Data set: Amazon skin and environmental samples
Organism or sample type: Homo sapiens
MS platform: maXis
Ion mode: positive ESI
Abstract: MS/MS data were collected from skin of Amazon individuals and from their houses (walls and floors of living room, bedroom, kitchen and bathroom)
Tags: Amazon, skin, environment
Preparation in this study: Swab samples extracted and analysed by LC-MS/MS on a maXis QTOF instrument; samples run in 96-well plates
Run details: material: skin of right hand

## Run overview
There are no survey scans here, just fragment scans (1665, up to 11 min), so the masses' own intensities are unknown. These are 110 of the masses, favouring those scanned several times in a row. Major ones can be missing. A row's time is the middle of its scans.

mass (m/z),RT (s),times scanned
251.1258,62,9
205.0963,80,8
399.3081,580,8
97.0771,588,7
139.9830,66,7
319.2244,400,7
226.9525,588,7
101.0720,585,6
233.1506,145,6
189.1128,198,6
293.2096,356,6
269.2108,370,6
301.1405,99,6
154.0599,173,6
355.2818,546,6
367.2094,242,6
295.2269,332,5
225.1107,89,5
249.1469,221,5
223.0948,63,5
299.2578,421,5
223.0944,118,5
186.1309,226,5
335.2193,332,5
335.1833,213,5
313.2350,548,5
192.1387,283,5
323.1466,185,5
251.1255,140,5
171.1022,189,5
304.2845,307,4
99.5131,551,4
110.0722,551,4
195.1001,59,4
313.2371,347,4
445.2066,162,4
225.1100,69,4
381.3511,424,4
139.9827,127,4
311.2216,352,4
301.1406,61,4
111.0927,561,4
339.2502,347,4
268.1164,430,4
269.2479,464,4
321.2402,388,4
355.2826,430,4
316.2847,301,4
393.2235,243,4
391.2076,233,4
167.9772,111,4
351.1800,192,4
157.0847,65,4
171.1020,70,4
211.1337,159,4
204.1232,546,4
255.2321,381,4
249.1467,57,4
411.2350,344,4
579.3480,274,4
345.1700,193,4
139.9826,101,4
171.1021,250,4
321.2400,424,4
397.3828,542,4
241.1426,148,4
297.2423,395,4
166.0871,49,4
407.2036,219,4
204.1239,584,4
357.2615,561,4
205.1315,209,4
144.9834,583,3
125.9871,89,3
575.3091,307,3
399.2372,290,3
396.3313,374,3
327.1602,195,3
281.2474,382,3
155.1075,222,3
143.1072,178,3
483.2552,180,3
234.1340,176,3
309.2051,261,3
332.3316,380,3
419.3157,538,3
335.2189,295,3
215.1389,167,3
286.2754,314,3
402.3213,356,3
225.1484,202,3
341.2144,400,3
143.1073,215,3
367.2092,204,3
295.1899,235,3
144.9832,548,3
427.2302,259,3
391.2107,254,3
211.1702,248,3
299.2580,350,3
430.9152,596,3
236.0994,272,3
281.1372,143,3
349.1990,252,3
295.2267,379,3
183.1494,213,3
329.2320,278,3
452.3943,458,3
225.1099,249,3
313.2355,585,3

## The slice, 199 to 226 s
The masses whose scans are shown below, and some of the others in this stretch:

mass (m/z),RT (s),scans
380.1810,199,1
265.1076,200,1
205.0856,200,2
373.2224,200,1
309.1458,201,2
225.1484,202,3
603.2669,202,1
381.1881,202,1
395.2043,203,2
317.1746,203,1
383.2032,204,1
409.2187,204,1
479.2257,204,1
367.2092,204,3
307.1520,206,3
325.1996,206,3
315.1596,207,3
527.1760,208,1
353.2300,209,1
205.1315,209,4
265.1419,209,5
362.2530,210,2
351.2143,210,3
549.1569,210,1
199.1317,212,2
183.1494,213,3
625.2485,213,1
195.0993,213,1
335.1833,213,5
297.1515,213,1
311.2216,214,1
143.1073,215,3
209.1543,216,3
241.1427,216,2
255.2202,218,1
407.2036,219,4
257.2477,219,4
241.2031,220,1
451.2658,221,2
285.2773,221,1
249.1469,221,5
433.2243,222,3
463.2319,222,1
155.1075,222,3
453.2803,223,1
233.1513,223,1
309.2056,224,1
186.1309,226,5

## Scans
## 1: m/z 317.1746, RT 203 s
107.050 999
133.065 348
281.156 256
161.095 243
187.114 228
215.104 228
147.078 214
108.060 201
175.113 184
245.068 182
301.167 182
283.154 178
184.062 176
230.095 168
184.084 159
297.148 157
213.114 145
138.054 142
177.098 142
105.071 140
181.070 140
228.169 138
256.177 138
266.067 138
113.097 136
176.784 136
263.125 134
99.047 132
Likely formula C19H24O4 ([M+H]+, ion C19H25O4+). Much of the strong signal is not assigned to this ion.

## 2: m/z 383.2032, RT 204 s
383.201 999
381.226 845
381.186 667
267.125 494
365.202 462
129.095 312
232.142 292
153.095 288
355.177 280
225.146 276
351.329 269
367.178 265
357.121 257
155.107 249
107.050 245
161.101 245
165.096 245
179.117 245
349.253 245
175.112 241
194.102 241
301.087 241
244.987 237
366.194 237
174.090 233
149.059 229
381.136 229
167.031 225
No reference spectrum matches. No formula scored well. Small ions: 107.050 C7H7O+.

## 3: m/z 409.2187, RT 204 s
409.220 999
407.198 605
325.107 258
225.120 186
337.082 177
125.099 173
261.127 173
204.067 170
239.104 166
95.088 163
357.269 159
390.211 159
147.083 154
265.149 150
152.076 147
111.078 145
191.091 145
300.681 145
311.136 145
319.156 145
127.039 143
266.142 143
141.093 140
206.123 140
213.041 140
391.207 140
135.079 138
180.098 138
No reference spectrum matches. No formula scored well. Precursor loses H2O to 391.207.

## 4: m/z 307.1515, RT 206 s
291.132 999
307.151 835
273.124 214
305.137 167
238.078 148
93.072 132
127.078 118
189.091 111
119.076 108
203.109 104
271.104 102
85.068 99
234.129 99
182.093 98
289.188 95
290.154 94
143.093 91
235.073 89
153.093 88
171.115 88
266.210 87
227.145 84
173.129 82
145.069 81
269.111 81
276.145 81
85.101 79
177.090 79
Best ion formula, uncertain: C15H24NaO5+. A better scan would help confirm this. Much of the strong signal is not assigned to this ion.

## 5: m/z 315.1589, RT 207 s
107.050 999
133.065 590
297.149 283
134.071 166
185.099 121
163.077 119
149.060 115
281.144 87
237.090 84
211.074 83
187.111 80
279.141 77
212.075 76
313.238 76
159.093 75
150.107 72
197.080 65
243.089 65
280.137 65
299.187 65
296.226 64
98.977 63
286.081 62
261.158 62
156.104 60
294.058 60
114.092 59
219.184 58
Likely formula C19H22O4 ([M+H]+, ion C19H23O4+).
Peak formulas, by exact mass:
  m/z 107.050 C7H7O+
  m/z 133.065 C9H9O+
  m/z 149.060 C9H9O2+
  m/z 187.111 C13H15O+
  m/z 197.080 C10H13O4+
  m/z 237.090 C16H13O2+
  m/z 297.149 C19H21O3+ (H2O lost)

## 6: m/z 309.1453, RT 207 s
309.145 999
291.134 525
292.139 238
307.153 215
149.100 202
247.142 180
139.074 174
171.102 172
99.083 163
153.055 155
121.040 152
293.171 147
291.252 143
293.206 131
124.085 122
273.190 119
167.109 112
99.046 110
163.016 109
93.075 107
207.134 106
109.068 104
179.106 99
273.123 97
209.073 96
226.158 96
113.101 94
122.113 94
Best ion formula, uncertain: C15H21N2O5+.

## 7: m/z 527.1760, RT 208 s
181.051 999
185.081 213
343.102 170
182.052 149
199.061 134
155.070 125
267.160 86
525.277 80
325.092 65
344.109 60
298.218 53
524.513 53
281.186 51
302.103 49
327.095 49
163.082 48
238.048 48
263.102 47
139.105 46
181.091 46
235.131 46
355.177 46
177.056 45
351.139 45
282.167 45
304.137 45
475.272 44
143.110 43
[M+H]+ of C24H30O13; a weak lead is COc1cc(C(=O)OCC2OC(Oc3cc(OC)c(OC)c(OC)c3)C(O)C(O)C2O)cc(OC)c1O or something close to it. Class: Tannins.
Chance of each structure for C24H30O13 [M+H]+:
  COc1cc(C(=O)OCC2OC(Oc3cc(OC)c(OC)c(OC)c3)C(O)C(O)C2O)cc(OC)c1O 0.13
  COc1cc(OC)c(OC2OC(COC(=O)c3cc(OC)c(O)c(OC)c3)C(O)C(O)C2O)c(OC)c1 (in silico) 0.07
  COc1cc(C(=O)OCC2OC(Oc3c(OC)cc(CO)cc3OC)C(O)C(O)C2O)cc(OC)c1O (in silico) 0.06
  none of these 0.74
Peak formulas, by exact mass:
  m/z 155.070 C8H11O3+
  m/z 177.056 C10H9O3+
  m/z 181.051 C9H9O4+
  m/z 185.081 C9H13O4+
  m/z 199.061 C9H11O5+
  m/z 267.160 C15H23O4+
  m/z 325.092 C15H17O8+
  m/z 343.102 C15H19O9+
  m/z 355.177 C18H27O7+

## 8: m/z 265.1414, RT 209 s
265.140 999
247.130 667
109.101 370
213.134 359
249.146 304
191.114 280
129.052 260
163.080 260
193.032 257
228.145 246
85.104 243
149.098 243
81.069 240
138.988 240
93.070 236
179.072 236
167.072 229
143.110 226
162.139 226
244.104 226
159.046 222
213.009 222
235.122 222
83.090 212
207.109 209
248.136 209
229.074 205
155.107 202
Best ion formula, uncertain: C13H22NaO4+.

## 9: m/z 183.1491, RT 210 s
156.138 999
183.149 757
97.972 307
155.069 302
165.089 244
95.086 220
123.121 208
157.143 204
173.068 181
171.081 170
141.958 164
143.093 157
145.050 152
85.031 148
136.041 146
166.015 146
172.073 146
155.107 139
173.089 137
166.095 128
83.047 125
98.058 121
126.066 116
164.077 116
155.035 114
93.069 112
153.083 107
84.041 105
Best ion formula, uncertain: C10H19N2O+. Much of the strong signal is not assigned to this ion.

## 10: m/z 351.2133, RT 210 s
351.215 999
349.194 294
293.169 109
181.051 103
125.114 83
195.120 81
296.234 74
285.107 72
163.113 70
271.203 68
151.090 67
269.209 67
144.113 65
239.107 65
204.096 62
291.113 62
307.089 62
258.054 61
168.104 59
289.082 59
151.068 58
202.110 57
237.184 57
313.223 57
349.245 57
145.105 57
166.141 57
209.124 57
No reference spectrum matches. No formula scored well.

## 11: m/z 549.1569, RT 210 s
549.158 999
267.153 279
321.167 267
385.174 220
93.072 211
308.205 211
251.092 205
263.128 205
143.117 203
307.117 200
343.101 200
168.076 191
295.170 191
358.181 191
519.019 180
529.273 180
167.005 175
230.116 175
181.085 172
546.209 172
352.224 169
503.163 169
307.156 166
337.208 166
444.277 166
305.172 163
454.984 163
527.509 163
Appears at about the same time as scan 7, and together they fit one molecule, C24H30O13, as [M+H]+ there and [M+Na]+ here. That would make the ion C24H30NaO13+.

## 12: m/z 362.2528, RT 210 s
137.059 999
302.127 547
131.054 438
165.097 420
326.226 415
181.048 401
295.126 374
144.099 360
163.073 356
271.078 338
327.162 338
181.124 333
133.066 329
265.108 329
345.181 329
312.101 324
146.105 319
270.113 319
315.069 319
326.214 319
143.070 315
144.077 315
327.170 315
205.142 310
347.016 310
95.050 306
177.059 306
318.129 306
Best ion formula, uncertain: C18H36NO6+. A better scan would help confirm this. Much of the strong signal is not assigned to this ion.

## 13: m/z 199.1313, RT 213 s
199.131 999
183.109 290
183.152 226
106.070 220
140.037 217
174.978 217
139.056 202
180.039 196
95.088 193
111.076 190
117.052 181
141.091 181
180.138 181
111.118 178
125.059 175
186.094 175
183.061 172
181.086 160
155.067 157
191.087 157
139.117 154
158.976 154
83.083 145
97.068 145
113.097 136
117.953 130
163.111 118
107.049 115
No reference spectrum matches. No formula scored well. Precursor loses 2 H2O to 163.111.

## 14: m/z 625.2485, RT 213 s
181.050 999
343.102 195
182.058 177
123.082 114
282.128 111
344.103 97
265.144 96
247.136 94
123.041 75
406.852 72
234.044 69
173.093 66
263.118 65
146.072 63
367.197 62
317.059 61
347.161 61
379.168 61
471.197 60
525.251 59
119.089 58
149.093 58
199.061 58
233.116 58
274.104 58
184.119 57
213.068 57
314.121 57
Best ion formula, uncertain: C30H41O14+.
Chance of each structure for C30H40O14 [M+H]+:
  COc1cc(C(=O)OCC2OC(OC3CC4(C)COC(C)(C3)C4(O)C=CC(C)=CC(=O)O)C(O)C(O)C2O)cc(OC)c1O 0.20
  none of these 0.80
Peak formulas, by exact mass:
  m/z 181.050 C9H9O4+
  m/z 182.058 C9H10O4+•
  m/z 199.061 C9H11O5+
  m/z 265.144 C15H21O4+
  m/z 343.102 C15H19O9+
  m/z 367.197 C16H31O9+

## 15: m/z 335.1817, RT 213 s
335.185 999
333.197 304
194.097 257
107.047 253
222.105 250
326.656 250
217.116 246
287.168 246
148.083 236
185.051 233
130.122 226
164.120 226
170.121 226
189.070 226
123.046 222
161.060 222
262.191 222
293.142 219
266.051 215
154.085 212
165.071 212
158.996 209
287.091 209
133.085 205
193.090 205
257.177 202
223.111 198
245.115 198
Best ion formula, uncertain: C17H28NaO5+. A better scan would help confirm this. Much of the strong signal is not assigned to this ion.

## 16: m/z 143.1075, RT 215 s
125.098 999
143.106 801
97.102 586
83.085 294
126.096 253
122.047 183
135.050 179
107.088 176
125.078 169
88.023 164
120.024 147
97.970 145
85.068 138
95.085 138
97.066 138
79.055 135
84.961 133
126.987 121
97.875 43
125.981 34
Best ion formula, uncertain: C8H15O2+. A better scan would help confirm this.

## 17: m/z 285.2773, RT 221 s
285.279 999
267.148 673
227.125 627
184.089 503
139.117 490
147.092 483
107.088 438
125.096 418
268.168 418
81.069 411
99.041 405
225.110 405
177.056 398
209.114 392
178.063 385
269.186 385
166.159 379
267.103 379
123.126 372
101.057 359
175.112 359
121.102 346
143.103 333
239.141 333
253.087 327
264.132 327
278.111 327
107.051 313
Best ion formula, uncertain: C18H37O2+. A better scan would help confirm this. Much of the strong signal is not assigned to this ion.

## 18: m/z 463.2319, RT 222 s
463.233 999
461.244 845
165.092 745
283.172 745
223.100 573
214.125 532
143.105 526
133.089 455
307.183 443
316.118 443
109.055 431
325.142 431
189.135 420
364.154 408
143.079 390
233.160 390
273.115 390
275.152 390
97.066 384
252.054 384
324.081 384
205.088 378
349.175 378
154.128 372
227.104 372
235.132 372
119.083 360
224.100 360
Best ion formula, uncertain: C25H35O8+. A better scan would help confirm this. Much of the strong signal is not assigned to this ion.

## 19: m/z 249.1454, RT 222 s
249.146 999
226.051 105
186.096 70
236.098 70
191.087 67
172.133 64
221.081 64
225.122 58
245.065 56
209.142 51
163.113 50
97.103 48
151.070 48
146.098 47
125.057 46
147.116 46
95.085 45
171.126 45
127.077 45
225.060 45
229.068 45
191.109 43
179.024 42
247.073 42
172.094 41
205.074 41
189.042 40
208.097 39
Best ion formula, uncertain: C13H22NaO3+. A better scan would help confirm this.

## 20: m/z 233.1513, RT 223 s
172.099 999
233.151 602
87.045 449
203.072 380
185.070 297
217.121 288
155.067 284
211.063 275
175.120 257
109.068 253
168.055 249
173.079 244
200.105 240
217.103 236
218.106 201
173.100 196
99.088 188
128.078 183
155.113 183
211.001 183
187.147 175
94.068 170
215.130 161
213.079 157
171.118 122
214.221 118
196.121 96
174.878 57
Ion formula C13H22NaO2+; adduct and structure open. Another ion of the same compound would help confirm this. Much of the strong signal is not assigned to this ion.

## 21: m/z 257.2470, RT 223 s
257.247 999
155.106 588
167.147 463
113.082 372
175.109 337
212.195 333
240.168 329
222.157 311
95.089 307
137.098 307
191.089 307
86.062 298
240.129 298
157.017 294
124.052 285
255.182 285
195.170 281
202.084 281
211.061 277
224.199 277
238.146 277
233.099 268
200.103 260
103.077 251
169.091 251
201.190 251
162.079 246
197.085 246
Best ion formula, uncertain: C16H33O2+. A better scan would help confirm this. Much of the strong signal is not assigned to this ion.

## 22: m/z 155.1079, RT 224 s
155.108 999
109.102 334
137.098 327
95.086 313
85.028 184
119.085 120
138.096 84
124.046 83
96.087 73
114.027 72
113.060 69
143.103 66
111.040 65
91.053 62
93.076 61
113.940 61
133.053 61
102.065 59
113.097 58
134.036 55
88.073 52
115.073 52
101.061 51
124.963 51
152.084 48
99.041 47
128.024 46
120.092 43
Ion formula C9H15O2+; adduct and structure open. A better scan would help confirm this.

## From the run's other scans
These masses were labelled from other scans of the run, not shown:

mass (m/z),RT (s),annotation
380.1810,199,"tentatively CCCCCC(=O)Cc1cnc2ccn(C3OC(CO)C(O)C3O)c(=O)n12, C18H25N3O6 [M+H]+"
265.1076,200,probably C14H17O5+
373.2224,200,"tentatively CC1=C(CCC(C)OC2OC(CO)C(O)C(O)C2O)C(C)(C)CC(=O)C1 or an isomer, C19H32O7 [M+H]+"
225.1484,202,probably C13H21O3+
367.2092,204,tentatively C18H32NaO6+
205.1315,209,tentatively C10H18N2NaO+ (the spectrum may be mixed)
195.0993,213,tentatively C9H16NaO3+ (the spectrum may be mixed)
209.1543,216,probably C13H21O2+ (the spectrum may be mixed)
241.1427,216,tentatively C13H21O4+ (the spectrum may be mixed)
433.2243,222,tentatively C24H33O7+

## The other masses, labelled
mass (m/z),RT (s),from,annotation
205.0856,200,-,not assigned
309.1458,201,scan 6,tentatively C15H21N2O5+
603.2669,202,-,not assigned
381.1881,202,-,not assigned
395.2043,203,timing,probably [M+Na]+ of the molecule that gives 373.2224 (C19H32O7)
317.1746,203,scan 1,probably C19H24O4 [M+H]+ (the spectrum may be mixed)
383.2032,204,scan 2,not assigned
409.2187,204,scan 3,not assigned
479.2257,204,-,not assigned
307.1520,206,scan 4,tentatively C15H24NaO5+ (the spectrum may be mixed)
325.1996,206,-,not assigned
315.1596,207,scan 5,probably C19H22O4 [M+H]+
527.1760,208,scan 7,"tentatively COc1cc(C(=O)OCC2OC(Oc3cc(OC)c(OC)c(OC)c3)C(O)C(O)C2O)cc(OC)c1O or an isomer, C24H30O13 [M+H]+"
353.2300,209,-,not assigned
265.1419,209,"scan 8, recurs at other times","tentatively C13H22NaO4+ (perhaps background, or a peak's tail)"
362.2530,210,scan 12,tentatively C18H36NO6+ (the spectrum may be mixed)
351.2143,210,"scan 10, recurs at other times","not assigned (perhaps background, or a peak's tail)"
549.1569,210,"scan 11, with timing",probably [M+Na]+ of the molecule that gives 527.1760 (C24H30O13)
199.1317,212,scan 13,not assigned
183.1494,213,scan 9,tentatively C10H19N2O+ (the spectrum may be mixed)
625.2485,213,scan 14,tentatively C30H41O14+
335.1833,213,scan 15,tentatively C17H28NaO5+ (the spectrum may be mixed)
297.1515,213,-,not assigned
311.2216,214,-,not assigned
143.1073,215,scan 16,tentatively C8H15O2+
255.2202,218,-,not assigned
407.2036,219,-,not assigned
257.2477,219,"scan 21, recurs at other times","tentatively C16H33O2+ (the spectrum may be mixed) (perhaps background, or a peak's tail)"
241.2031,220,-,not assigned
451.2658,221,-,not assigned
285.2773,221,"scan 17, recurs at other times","tentatively C18H37O2+ (the spectrum may be mixed) (perhaps background, or a peak's tail)"
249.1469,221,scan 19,tentatively C13H22NaO3+
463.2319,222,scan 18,tentatively C25H35O8+ (the spectrum may be mixed)
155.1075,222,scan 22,probably C9H15O2+
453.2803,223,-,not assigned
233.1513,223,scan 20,probably C13H22NaO2+ (the spectrum may be mixed)
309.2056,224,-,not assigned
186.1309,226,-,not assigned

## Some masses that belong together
- At 200 s, 2 masses probably come from one molecule, tentatively CC1=C(CCC(C)OC2OC(CO)C(O)C(O)C2O)C(C)(C)CC(=O)C1 or an isomer (C19H32O7): 373.2224 [M+H]+ and 395.2043 [M+Na]+.
- At 208 s, 2 masses probably come from one molecule, tentatively COc1cc(C(=O)OCC2OC(Oc3cc(OC)c(OC)c(OC)c3)C(O)C(O)C2O)cc(OC)c1O or an isomer (C24H30O13): 527.1760 [M+H]+ and 549.1569 [M+Na]+.